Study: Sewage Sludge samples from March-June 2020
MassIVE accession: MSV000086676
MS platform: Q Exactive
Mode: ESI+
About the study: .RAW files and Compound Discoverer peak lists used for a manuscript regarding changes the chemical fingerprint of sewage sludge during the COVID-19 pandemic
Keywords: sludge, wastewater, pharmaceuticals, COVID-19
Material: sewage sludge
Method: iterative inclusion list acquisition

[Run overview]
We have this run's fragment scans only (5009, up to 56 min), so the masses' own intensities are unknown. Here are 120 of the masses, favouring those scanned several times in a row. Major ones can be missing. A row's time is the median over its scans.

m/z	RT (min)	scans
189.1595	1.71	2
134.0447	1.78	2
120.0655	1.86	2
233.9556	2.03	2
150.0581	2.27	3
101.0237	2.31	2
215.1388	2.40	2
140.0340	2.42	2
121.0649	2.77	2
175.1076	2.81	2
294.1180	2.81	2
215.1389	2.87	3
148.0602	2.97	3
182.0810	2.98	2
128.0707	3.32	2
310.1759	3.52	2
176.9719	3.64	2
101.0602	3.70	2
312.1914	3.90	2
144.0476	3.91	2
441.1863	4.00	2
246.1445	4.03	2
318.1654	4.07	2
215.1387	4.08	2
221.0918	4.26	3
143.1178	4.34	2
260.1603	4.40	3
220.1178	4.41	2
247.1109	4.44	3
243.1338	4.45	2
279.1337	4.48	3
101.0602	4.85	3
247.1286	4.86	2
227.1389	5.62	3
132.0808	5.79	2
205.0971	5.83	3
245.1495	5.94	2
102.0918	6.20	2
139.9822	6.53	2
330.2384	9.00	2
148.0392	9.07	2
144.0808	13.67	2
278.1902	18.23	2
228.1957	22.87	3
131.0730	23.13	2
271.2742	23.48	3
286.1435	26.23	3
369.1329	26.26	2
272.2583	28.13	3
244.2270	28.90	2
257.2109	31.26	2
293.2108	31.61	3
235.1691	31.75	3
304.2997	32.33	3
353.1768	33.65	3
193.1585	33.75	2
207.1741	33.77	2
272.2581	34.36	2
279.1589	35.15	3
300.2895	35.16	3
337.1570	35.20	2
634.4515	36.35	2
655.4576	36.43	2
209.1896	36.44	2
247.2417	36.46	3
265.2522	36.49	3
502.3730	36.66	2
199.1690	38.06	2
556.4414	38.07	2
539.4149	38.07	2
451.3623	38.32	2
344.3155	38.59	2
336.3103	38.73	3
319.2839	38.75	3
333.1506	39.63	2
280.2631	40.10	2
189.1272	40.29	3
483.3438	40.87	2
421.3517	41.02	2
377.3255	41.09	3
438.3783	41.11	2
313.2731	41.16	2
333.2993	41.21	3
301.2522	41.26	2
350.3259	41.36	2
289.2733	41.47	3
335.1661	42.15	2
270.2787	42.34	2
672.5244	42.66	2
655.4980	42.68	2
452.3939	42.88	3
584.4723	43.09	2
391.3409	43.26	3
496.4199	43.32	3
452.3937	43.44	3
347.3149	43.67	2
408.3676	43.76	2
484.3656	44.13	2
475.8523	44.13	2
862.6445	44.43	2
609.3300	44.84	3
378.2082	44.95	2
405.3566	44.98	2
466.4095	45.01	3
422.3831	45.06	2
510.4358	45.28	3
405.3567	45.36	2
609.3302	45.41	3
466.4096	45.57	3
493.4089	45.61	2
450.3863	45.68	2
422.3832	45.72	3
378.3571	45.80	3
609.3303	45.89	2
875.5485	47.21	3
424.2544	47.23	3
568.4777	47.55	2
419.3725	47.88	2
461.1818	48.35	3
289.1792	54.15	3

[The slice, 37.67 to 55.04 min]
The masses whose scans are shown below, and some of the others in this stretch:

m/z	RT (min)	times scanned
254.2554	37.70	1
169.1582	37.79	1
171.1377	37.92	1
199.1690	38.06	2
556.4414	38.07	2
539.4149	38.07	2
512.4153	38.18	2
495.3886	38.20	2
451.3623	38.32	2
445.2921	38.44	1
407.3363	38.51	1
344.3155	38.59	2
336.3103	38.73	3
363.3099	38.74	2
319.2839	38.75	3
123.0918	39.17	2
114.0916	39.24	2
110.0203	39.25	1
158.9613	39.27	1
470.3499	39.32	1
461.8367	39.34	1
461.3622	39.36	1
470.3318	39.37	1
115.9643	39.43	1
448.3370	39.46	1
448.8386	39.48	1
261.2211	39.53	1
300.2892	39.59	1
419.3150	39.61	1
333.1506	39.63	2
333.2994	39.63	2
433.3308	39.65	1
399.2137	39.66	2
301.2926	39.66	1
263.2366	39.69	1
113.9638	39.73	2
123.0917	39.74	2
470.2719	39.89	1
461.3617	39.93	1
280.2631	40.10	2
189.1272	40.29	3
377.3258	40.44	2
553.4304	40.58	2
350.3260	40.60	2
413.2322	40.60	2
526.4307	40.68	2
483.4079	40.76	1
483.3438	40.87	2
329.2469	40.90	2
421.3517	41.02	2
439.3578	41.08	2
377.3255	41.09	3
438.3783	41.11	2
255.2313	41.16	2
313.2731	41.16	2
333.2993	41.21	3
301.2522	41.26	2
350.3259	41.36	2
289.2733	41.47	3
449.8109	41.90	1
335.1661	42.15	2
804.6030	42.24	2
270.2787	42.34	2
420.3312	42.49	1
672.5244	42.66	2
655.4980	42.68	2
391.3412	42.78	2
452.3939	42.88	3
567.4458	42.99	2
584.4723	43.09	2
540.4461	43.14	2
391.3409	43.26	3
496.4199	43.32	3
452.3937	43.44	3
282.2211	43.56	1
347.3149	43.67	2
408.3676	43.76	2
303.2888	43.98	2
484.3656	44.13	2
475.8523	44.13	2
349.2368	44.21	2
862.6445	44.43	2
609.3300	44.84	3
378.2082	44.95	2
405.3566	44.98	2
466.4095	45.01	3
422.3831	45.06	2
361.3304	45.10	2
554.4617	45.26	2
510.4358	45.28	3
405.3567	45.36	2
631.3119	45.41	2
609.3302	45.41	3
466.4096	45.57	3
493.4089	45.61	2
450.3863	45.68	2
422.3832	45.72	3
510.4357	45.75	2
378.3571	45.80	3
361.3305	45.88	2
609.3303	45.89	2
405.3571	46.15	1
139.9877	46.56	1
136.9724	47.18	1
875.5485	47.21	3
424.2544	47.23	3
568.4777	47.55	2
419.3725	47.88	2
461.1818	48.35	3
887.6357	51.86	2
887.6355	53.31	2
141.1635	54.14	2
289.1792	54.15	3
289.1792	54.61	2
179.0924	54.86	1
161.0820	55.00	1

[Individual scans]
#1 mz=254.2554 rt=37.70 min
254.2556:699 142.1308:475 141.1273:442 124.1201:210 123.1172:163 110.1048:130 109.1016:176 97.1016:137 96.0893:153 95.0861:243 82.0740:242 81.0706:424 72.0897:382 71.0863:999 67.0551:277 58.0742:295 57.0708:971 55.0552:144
Ion formula probably C17H33O+. What was isolated is the M+1 isotope of that ion.

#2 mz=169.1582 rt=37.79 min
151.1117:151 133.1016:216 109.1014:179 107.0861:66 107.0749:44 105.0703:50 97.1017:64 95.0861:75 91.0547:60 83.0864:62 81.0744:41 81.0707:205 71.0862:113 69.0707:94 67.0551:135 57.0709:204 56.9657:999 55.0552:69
Low-mass fragments fit 109.1014 C8H13+, 97.1017 C7H13+, 95.0861 C7H11+, 71.0862 C5H11+.

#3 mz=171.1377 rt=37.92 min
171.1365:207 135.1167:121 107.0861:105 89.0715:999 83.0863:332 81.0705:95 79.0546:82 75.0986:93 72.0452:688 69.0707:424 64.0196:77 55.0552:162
Ion C10H19O2+, likely [M+H]+ of C10H18O2; structure open.

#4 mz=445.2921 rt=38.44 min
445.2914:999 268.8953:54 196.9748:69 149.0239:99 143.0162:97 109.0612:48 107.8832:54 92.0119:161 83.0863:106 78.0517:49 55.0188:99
Composition C22H46KO6+; not identified further. Another ion of the same compound would help confirm this.

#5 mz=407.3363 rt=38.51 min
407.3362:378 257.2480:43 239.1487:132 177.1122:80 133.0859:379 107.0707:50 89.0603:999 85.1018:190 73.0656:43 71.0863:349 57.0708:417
Neutral formula C22H46O6 ([M+H]+); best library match Laureth-5, SMILES CCCCCCCCCCCCOCCOCCOCCOCCOCCO. The spectrum does not place double bonds or branches. Belongs to Organic oxygen compounds > Organooxygen compounds.
Peaks: 407.3362 C22H47O6+ (precursor); 239.1487 C10H23O6+; 85.1018 C6H13+; 73.0656 C4H9O+; 71.0863 C5H11+; 57.0708 C4H9+

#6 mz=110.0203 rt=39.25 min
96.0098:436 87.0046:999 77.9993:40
Reads as inorganic or metal-containing ion.

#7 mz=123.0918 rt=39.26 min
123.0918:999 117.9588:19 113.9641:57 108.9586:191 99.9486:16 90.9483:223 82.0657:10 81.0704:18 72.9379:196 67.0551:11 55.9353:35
Reads as inorganic or metal-containing ion. This scan alone may not settle the call.

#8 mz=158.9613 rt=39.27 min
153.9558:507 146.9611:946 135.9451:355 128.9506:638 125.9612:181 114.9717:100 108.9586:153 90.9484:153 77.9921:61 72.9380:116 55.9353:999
Reads as salt cluster ion.

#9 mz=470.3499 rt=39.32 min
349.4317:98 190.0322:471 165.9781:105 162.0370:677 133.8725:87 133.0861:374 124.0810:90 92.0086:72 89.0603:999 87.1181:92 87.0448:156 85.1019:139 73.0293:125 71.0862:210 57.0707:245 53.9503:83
Low-mass fragments fit 133.0861 C6H13O3+, 89.0603 C4H9O2+, 87.0448 C4H7O2+, 85.1019 C6H13+, 71.0862 C5H11+. Possible markers: 133.0861 (polyethylene glycol unit), 89.0603 (polyethylene glycol unit).

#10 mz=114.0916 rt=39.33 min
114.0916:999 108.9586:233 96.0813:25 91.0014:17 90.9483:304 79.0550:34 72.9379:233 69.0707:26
Ion formula probably C6H12NO+.

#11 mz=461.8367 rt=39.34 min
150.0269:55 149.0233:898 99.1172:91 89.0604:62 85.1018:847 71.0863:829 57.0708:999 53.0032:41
Low-mass fragments fit 149.0233 C8H5O3+, 99.1172 C7H15+, 89.0604 C4H9O2+, 85.1018 C6H13+. Possible markers: 149.0233 (phthalate).

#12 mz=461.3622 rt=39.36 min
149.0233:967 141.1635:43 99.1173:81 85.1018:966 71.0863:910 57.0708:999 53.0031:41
Tentatively CC(C)CCCCCCCCOC(=O)c1ccccc1C(=O)OCCCCCCCC(C)C or a related isomer (C29H48O4, [M+H]+).
Ranked candidates for C29H48O4 [M+H]+: CC(C)CCCCCCCCOC(=O)c1ccccc1C(=O)OCCCCCCCC(C)C 0.16; 1-O-decyl 2-O-undecyl benzene-1,2-dicarboxylate, CCCCCCCCCCCOC(=O)c1ccccc1C(=O)OCCCCCCCCCC 0.08; CC(C)CCCCCCCCCCOC(=O)c1ccccc1C(=O)OCCCCCC(C)C 0.05; 1-O-decyl 2-O-(9-methyldecyl) benzene-1,2-dicarboxylate, CCCCCCCCCCOC(=O)c1ccccc1C(=O)OCCCCCCCCC(C)C 0.04; 2-O-(8-methylnonyl) 1-O-undecyl benzene-1,2-dicarboxylate, CCCCCCCCCCCOC(=O)c1ccccc1C(=O)OCCCCCCCC(C)C 0.03; something else 0.64
Peaks: 149.0233 C8H5O3+; 141.1635 C10H21+; 99.1173 C7H15+; 85.1018 C6H13+; 71.0863 C5H11+; 57.0708 C4H9+; 53.0031 C3HO+

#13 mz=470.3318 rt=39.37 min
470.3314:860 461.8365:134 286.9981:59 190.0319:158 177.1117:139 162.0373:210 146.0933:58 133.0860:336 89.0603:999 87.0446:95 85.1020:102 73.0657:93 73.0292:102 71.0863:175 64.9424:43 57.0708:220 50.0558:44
Low-mass fragments fit 146.0933 C5H12N3O2+, 133.0860 C6H13O3+, 89.0603 C4H9O2+, 87.0446 C4H7O2+, 85.1020 C6H13+. Possible markers: 133.0860 (polyethylene glycol unit), 89.0603 (polyethylene glycol unit).

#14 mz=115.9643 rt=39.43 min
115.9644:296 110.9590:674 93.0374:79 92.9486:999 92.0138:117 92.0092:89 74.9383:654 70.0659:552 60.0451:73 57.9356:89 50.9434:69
Reads as inorganic or metal-containing ion.

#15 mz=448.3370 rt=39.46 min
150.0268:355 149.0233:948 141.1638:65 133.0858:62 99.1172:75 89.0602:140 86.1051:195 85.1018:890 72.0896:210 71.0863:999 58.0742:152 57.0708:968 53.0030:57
Low-mass fragments fit 149.0233 C8H5O3+, 141.1638 C10H21+, 133.0858 C6H13O3+, 99.1172 C7H15+, 89.0602 C4H9O2+, 85.1018 C6H13+. Possible markers: 149.0233 (phthalate).

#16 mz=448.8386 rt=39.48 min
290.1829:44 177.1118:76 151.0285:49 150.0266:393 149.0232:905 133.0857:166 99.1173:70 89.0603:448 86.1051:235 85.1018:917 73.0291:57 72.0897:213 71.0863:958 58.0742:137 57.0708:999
Low-mass fragments fit 99.1173 C7H15+, 89.0603 C4H9O2+, 85.1018 C6H13+, 73.0291 C3H5O2+. Possible markers: 89.0603 (polyethylene glycol unit).

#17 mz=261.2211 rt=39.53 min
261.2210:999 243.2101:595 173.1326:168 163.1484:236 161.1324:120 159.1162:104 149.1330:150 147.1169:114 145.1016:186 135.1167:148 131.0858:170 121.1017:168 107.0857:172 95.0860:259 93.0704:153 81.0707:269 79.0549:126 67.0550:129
Composition C18H29O+; not identified further.
Peaks: 261.2210 C18H29O+ (precursor); 173.1326 C13H17+; 163.1484 C12H19+; 161.1324 C12H17+; 149.1330 C11H17+; 147.1169 C11H15+; 145.1016 C11H13+; 135.1167 C10H15+; 131.0858 C10H11+; 121.1017 C9H13+; 107.0857 C8H11+; 95.0860 C7H11+; 93.0704 C7H9+; 81.0707 C6H9+; 79.0549 C6H7+; 67.0550 C5H7+

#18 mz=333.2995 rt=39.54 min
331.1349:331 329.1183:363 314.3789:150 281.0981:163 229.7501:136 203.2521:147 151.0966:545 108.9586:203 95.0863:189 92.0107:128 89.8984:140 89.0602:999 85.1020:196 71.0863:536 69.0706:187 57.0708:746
Tentatively 2-[2-(2-tridecoxyethoxy)ethoxy]ethanol, CCCCCCCCCCCCCOCCOCCOCCO or a related isomer (C19H40O4, [M+H]+). Likely class: Organooxygen compounds.
Peaks: 151.0966 C6H15O4+; 95.0863 C7H11+; 85.1020 C6H13+; 71.0863 C5H11+; 69.0706 C5H9+; 57.0708 C4H9+

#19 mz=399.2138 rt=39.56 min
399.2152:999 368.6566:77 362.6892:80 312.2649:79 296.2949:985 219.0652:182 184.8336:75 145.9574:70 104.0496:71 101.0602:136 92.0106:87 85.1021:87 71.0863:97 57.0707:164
Low-mass fragments fit 104.0496 C7H6N+, 101.0602 C5H9O2+, 71.0863 C5H11+.

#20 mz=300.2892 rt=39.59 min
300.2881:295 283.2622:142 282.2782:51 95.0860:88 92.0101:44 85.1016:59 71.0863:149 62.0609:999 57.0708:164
[M+H]+ of C18H37NO2; probably Palmitoylethanolamide, CCCCCCCCCCCCCCCC(=O)NCCO or a near isomer. Likely class: Organonitrogen compounds.
Peaks: 300.2881 C18H38NO2+ (precursor); 95.0860 C7H11+; 85.1016 C6H13+; 71.0863 C5H11+; 62.0609 C2H8NO+; 57.0708 C4H9+

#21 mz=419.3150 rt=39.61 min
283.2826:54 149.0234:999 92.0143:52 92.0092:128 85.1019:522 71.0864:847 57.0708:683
Low-mass fragments fit 149.0234 C8H5O3+, 85.1019 C6H13+. Possible markers: 149.0234 (phthalate).

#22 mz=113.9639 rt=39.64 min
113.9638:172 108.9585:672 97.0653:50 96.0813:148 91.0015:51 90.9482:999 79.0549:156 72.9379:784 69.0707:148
Likely iron adduct ion: FeC2H4NO+.

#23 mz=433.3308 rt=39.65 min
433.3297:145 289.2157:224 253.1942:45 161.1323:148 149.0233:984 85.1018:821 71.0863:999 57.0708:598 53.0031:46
Ion C27H45O4+, likely [M+H]+ of C27H44O4; structure open. Likely class: Benzene and substituted derivatives.
Ranked candidates for C27H44O4 [M+H]+: CC(C)CCCCCCCOC(=O)c1ccccc1C(=O)OCCCCCCC(C)C 0.14; 2-O-decyl 1-O-nonyl benzene-1,2-dicarboxylate, CCCCCCCCCCOC(=O)c1ccccc1C(=O)OCCCCCCCCC 0.09; something else 0.77
Peaks: 433.3297 C27H45O4+ (precursor); 161.1323 C12H17+; 149.0233 C8H5O3+; 85.1018 C6H13+; 71.0863 C5H11+; 57.0708 C4H9+; 53.0031 C3HO+

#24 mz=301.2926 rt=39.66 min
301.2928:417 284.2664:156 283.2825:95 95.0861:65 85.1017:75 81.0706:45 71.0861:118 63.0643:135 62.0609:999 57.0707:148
[M+H]+ of C18H37NO2; probably Palmitoylethanolamide, CCCCCCCCCCCCCCCC(=O)NCCO or a near isomer. Likely class: Organonitrogen compounds. What was isolated is the M+1 isotope of that ion.

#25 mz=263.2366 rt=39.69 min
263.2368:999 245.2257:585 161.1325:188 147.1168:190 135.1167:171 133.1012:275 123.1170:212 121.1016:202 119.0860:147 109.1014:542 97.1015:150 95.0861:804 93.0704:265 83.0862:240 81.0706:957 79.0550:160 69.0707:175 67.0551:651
Composition C18H31O+; not identified further. Likely class: Fatty Acyls.
Peaks: 263.2368 C18H31O+ (precursor); 161.1325 C12H17+; 147.1168 C11H15+; 135.1167 C10H15+; 133.1012 C10H13+; 123.1170 C9H15+; 121.1016 C9H13+; 119.0860 C9H11+; 109.1014 C8H13+; 97.1015 C7H13+; 95.0861 C7H11+; 93.0704 C7H9+; 83.0862 C6H11+; 81.0706 C6H9+; 79.0550 C6H7+; 69.0707 C5H9+; 67.0551 C5H7+

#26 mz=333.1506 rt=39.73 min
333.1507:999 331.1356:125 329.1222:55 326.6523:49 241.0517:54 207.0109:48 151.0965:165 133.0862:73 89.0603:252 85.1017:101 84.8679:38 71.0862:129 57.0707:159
Low-mass fragments fit 133.0862 C6H13O3+, 89.0603 C4H9O2+, 85.1017 C6H13+, 71.0862 C5H11+. Possible markers: 133.0862 (polyethylene glycol unit), 89.0603 (polyethylene glycol unit).

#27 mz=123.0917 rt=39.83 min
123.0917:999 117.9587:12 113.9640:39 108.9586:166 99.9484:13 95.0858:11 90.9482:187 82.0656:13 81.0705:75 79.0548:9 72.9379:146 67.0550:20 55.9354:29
Reads as inorganic or metal-containing ion. This scan alone may not settle the call.

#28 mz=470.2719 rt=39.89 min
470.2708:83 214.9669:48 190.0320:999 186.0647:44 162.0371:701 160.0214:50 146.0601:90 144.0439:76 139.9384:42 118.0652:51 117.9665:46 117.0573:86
Low-mass fragments fit 146.0601 C9H8NO+, 118.0652 C8H8N+.

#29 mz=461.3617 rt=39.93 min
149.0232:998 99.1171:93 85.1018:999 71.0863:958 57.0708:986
Tentatively CC(C)CCCCCCCCOC(=O)c1ccccc1C(=O)OCCCCCCCC(C)C or a related isomer (C29H48O4, [M+H]+). Likely class: Benzene and substituted derivatives.
Ranked candidates for C29H48O4 [M+H]+: CC(C)CCCCCCCCOC(=O)c1ccccc1C(=O)OCCCCCCCC(C)C 0.16; 1-O-decyl 2-O-undecyl benzene-1,2-dicarboxylate, CCCCCCCCCCCOC(=O)c1ccccc1C(=O)OCCCCCCCCCC 0.08; CC(C)CCCCCCCCCCOC(=O)c1ccccc1C(=O)OCCCCCC(C)C 0.05; 1-O-decyl 2-O-(9-methyldecyl) benzene-1,2-dicarboxylate, CCCCCCCCCCOC(=O)c1ccccc1C(=O)OCCCCCCCCC(C)C 0.04; 2-O-(8-methylnonyl) 1-O-undecyl benzene-1,2-dicarboxylate, CCCCCCCCCCCOC(=O)c1ccccc1C(=O)OCCCCCCCC(C)C 0.03; something else 0.64
Peaks: 149.0232 C8H5O3+; 99.1171 C7H15+; 85.1018 C6H13+; 71.0863 C5H11+; 57.0708 C4H9+

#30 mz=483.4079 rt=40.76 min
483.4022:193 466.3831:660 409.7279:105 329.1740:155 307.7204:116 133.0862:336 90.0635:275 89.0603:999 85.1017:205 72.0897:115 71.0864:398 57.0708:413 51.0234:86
Ion C25H56NO7+, likely [M+NH4]+ of C25H52O7; structure open. What was isolated is the M+1 isotope of that ion.

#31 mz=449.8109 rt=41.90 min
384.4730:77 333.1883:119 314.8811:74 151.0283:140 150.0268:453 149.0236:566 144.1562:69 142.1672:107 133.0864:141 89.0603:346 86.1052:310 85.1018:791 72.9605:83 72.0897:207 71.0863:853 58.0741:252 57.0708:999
Low-mass fragments fit 133.0864 C6H13O3+, 89.0603 C4H9O2+, 85.1018 C6H13+, 71.0863 C5H11+. Possible markers: 89.0603 (polyethylene glycol unit).

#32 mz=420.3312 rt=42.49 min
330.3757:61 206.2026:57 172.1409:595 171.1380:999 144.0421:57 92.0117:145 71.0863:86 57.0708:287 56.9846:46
Likely Triethylene glycol bis(2-ethylhexanoate), CCCCC(CC)C(=O)OCCOCCOCCOC(=O)C(CC)CCCC (C22H42O6, [M+NH4]+).
Ranked candidates for C22H42O6 [M+NH4]+: Triethylene glycol bis(2-ethylhexanoate), CCCCC(CC)C(=O)OCCOCCOCCOC(=O)C(CC)CCCC 0.83; something else 0.17
Peaks: 171.1380 C10H19O2+ from *CCOC(=O)C(CC)CCCC; 71.0863 C5H11+; 57.0708 C4H9+ from *CCCC

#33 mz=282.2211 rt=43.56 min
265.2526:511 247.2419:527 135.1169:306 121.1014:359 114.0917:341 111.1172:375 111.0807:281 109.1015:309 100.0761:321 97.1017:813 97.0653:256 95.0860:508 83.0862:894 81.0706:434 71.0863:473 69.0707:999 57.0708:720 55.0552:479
Low-mass fragments fit 135.1169 C10H15+, 121.1014 C9H13+, 111.1172 C8H15+, 109.1015 C8H13+, 97.1017 C7H13+, 95.0860 C7H11+, 83.0862 C6H11+, 81.0706 C6H9+.

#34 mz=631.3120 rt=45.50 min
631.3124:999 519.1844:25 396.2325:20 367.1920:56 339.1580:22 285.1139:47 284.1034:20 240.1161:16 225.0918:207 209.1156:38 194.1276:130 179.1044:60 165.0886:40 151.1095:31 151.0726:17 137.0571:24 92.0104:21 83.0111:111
No annotation.

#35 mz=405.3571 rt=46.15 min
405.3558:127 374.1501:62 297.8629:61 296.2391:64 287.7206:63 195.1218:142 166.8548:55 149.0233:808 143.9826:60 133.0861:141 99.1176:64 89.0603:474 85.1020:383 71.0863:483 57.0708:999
Tentatively 2-[2-[2-(2-pentadecoxyethoxy)ethoxy]ethoxy]ethanol, CCCCCCCCCCCCCCCOCCOCCOCCOCCO or a related isomer (C23H48O5, [M+H]+).
Peaks: 405.3558 C23H49O5+ (precursor); 99.1176 C7H15+; 85.1020 C6H13+; 71.0863 C5H11+; 57.0708 C4H9+

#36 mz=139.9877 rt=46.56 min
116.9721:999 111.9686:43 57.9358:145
Reads as inorganic or metal-containing ion.

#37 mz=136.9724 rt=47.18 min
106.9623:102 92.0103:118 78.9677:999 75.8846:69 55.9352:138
Ion formula probably C3H5O2S2+.
Peaks: 106.9623 C2H3OS2+; 78.9677 CH3S2+

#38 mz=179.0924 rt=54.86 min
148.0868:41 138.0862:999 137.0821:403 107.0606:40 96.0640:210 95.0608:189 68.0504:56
Composition C8H11N4O+; not identified further. This scan alone may not settle the call. Much of the strong signal is not assigned to this ion.

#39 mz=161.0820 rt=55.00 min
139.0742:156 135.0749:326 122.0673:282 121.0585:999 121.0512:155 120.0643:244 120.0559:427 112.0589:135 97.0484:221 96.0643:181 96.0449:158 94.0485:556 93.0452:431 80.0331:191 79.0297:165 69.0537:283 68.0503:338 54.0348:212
Ion formula probably C8H9N4+. Much of the strong signal is not assigned to this ion.

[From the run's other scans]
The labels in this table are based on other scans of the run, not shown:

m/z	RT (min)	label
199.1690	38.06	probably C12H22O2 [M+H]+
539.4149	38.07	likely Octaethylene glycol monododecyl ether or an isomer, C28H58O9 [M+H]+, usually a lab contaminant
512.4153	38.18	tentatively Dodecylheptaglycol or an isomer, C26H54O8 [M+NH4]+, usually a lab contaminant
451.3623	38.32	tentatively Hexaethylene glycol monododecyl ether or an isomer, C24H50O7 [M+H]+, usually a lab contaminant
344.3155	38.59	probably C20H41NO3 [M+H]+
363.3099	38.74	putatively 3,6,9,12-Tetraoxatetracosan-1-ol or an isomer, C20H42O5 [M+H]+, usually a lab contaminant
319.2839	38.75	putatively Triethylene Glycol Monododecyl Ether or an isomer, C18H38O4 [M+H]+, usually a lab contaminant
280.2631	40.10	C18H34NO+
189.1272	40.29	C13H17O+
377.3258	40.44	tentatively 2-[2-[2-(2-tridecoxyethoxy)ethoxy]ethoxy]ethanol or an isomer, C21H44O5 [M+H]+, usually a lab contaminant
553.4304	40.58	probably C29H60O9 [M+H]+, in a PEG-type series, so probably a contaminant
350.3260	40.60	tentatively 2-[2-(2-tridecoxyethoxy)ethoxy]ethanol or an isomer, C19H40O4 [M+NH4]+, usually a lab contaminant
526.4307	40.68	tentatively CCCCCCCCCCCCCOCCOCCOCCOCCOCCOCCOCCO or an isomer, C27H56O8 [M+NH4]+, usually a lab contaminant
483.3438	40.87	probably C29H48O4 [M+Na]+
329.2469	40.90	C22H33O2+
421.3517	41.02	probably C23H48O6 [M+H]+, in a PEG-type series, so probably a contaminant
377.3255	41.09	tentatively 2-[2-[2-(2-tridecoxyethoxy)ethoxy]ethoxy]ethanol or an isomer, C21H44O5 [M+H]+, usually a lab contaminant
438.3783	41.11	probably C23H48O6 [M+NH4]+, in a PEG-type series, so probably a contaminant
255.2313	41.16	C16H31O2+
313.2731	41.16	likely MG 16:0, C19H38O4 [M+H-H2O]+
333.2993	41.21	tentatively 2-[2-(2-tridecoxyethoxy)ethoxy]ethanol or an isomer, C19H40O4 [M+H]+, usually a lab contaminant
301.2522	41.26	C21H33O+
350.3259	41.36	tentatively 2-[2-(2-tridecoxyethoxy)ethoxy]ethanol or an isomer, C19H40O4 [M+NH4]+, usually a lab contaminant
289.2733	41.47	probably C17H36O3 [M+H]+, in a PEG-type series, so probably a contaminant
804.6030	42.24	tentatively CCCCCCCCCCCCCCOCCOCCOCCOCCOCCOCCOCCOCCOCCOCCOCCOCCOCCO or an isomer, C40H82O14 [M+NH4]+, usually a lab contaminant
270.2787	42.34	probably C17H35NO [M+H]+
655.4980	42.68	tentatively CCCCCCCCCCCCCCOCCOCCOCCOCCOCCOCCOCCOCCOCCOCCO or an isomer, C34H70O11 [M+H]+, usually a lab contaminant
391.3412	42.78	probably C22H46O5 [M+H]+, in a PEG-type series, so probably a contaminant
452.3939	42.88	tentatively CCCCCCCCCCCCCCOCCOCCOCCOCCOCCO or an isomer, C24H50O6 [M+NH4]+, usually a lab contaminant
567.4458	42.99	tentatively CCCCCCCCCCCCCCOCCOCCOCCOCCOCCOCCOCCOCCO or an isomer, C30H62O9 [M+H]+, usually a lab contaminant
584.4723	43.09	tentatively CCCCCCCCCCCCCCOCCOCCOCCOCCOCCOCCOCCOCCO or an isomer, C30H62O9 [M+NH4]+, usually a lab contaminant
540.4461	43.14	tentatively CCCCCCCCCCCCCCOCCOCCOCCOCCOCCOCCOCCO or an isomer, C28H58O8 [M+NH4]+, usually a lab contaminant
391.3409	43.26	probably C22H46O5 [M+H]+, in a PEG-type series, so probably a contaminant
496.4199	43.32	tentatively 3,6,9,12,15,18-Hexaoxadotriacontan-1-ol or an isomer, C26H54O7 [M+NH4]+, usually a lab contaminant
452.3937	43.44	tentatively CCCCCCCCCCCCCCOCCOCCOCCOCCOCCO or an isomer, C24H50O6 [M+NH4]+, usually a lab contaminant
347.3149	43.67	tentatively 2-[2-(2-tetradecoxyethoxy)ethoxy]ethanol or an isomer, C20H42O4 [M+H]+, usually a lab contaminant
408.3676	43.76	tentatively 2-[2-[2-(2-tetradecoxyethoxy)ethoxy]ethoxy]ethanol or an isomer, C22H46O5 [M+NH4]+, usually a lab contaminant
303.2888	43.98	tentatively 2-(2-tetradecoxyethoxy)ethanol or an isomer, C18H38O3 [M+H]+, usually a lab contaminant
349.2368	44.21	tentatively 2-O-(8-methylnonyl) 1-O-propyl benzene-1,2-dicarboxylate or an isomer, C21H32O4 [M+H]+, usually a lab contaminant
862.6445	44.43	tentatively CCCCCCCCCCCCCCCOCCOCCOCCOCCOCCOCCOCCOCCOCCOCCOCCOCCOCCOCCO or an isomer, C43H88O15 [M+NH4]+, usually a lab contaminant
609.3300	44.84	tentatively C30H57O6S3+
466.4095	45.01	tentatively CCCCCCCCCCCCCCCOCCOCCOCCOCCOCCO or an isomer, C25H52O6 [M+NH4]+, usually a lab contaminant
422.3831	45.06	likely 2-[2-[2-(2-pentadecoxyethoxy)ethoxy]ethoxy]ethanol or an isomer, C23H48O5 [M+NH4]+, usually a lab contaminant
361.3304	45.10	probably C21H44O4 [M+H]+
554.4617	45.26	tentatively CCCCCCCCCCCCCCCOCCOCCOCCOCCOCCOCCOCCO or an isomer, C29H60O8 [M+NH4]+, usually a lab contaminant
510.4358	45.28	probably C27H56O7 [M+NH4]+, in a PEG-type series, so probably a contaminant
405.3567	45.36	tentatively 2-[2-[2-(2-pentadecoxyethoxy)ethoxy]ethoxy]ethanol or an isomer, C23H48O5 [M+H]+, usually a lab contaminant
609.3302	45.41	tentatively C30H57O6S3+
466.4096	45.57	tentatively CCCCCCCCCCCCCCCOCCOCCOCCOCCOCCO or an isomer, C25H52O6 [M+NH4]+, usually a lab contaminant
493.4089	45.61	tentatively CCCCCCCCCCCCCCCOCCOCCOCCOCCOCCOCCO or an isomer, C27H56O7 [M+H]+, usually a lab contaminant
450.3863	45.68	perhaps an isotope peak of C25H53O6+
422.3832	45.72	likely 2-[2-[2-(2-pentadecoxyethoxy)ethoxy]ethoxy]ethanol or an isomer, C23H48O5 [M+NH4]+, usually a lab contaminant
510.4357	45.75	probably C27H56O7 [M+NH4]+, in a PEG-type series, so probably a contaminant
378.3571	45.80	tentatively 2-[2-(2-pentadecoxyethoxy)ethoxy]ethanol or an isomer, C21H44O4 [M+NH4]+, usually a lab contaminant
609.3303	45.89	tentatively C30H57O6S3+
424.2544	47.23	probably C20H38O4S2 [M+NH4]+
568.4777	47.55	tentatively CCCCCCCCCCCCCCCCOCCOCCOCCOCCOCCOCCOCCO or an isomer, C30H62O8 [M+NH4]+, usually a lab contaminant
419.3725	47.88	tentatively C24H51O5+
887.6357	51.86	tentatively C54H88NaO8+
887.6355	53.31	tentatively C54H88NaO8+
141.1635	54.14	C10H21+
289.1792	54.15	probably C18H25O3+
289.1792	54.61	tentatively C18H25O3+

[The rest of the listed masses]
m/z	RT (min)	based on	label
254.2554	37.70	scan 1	perhaps an isotope peak of C17H33O+
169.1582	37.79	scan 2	unlabelled
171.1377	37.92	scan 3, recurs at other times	probably C10H18O2 [M+H]+ (perhaps background, or a peak's tail)
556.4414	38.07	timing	probably [M+NH4]+ of the molecule that gives 539.4149 (likely Octaethylene glycol monododecyl ether or an isomer), usually a lab contaminant
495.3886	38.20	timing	probably [M+H]+ of the molecule that gives 512.4153 (tentatively Dodecylheptaglycol or an isomer), usually a lab contaminant
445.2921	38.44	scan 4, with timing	probably [M+K]+ of the molecule that gives 407.3363 (putatively Laureth-5 or an isomer), usually a lab contaminant
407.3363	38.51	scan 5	putatively Laureth-5 or an isomer, C22H46O6 [M+H]+, usually a lab contaminant
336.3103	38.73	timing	probably [M+NH4]+ of the molecule that gives 319.2839 (putatively Triethylene Glycol Monododecyl Ether or an isomer), usually a lab contaminant
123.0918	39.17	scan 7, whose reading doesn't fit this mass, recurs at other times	unlabelled (perhaps background, or a peak's tail)
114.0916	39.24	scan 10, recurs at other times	tentatively C6H12NO+ (perhaps background, or a peak's tail)
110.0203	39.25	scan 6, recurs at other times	probably an inorganic or metal-containing ion (perhaps background, or a peak's tail)
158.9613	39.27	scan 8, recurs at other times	probably a salt cluster ion (perhaps background, or a peak's tail)
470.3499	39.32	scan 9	unlabelled
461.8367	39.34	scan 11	unlabelled
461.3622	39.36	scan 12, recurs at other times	tentatively CC(C)CCCCCCCCOC(=O)c1ccccc1C(=O)OCCCCCCCC(C)C or an isomer, C29H48O4 [M+H]+, usually a lab contaminant (perhaps background, or a peak's tail)
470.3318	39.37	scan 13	unlabelled
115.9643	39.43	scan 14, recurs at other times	probably an inorganic or metal-containing ion (perhaps background, or a peak's tail)
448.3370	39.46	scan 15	unlabelled
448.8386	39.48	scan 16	unlabelled
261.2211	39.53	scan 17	C18H29O+
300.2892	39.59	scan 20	likely Palmitoylethanolamide or an isomer, C18H37NO2 [M+H]+
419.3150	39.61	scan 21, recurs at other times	unlabelled (perhaps background, or a peak's tail)
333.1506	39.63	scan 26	unlabelled
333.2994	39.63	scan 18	tentatively 2-[2-(2-tridecoxyethoxy)ethoxy]ethanol or an isomer, C19H40O4 [M+H]+, usually a lab contaminant
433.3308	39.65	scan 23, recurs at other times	probably C27H44O4 [M+H]+ (perhaps background, or a peak's tail)
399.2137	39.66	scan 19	unlabelled
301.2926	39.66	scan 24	perhaps an isotope peak of C18H38NO2+
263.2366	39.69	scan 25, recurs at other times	C18H31O+ (perhaps background, or a peak's tail)
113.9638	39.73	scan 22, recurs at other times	probably an iron adduct ion (perhaps background, or a peak's tail)
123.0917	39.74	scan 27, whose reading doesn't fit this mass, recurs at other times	unlabelled (perhaps background, or a peak's tail)
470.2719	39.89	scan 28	unlabelled
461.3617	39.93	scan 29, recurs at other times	tentatively CC(C)CCCCCCCCOC(=O)c1ccccc1C(=O)OCCCCCCCC(C)C or an isomer, C29H48O4 [M+H]+, usually a lab contaminant (perhaps background, or a peak's tail)
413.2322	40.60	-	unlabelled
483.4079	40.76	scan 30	perhaps an isotope peak of C25H56NO7+
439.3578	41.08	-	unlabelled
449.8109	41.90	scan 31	unlabelled
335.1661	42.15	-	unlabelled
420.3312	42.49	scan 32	likely Triethylene glycol bis(2-ethylhexanoate), C22H42O6 [M+NH4]+, usually a lab contaminant
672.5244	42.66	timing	probably [M+NH4]+ of the molecule that gives 655.4980 (C34H70O11), usually a lab contaminant
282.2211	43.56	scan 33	unlabelled
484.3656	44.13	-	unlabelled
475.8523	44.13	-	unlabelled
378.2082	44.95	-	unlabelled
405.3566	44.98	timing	probably [M+H]+ of the molecule that gives 422.3831 (C23H48O5), usually a lab contaminant
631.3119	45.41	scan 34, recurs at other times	unlabelled (perhaps background, or a peak's tail)
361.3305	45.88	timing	probably [M+H]+ of the molecule that gives 378.3571 (tentatively 2-[2-(2-pentadecoxyethoxy)ethoxy]ethanol or an isomer), usually a lab contaminant
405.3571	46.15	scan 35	tentatively 2-[2-[2-(2-pentadecoxyethoxy)ethoxy]ethoxy]ethanol or an isomer, C23H48O5 [M+H]+, usually a lab contaminant
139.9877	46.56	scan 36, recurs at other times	probably an inorganic or metal-containing ion (perhaps background, or a peak's tail)
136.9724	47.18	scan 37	tentatively C3H5O2S2+
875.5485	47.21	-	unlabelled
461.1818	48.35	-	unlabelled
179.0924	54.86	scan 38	probably C8H11N4O+ (the spectrum may be mixed)
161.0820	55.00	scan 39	tentatively C8H9N4+ (the spectrum may be mixed)

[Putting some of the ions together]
- At 38.07 min, 2 masses probably come from one molecule, likely Octaethylene glycol monododecyl ether or an isomer (C28H58O9), usually a lab contaminant: 539.4149 [M+H]+ and 556.4414 [M+NH4]+.
- At 38.18 min, 2 masses probably come from one molecule, tentatively Dodecylheptaglycol or an isomer (C26H54O8), usually a lab contaminant: 512.4153 [M+NH4]+ and 495.3886 [M+H]+.
- At 38.51 min, 2 masses probably come from one molecule, putatively Laureth-5 or an isomer (C22H46O6), usually a lab contaminant: 407.3363 [M+H]+ and 445.2921 [M+K]+.
- At 38.75 min, 2 masses probably come from one molecule, putatively Triethylene Glycol Monododecyl Ether or an isomer (C18H38O4), usually a lab contaminant: 319.2839 [M+H]+ and 336.3103 [M+NH4]+.
- At 42.68 min, 2 masses probably come from one molecule, tentatively CCCCCCCCCCCCCCOCCOCCOCCOCCOCCOCCOCCOCCOCCOCCO or an isomer (C34H70O11), usually a lab contaminant: 655.4980 [M+H]+ and 672.5244 [M+NH4]+.
- At 45.06 min, 2 masses probably come from one molecule, likely 2-[2-[2-(2-pentadecoxyethoxy)ethoxy]ethoxy]ethanol or an isomer (C23H48O5), usually a lab contaminant: 422.3831 [M+NH4]+ and 405.3566 [M+H]+.
- At 45.80 min, 2 masses probably come from one molecule, tentatively 2-[2-(2-pentadecoxyethoxy)ethoxy]ethanol or an isomer (C21H44O4), usually a lab contaminant: 378.3571 [M+NH4]+ and 361.3305 [M+H]+.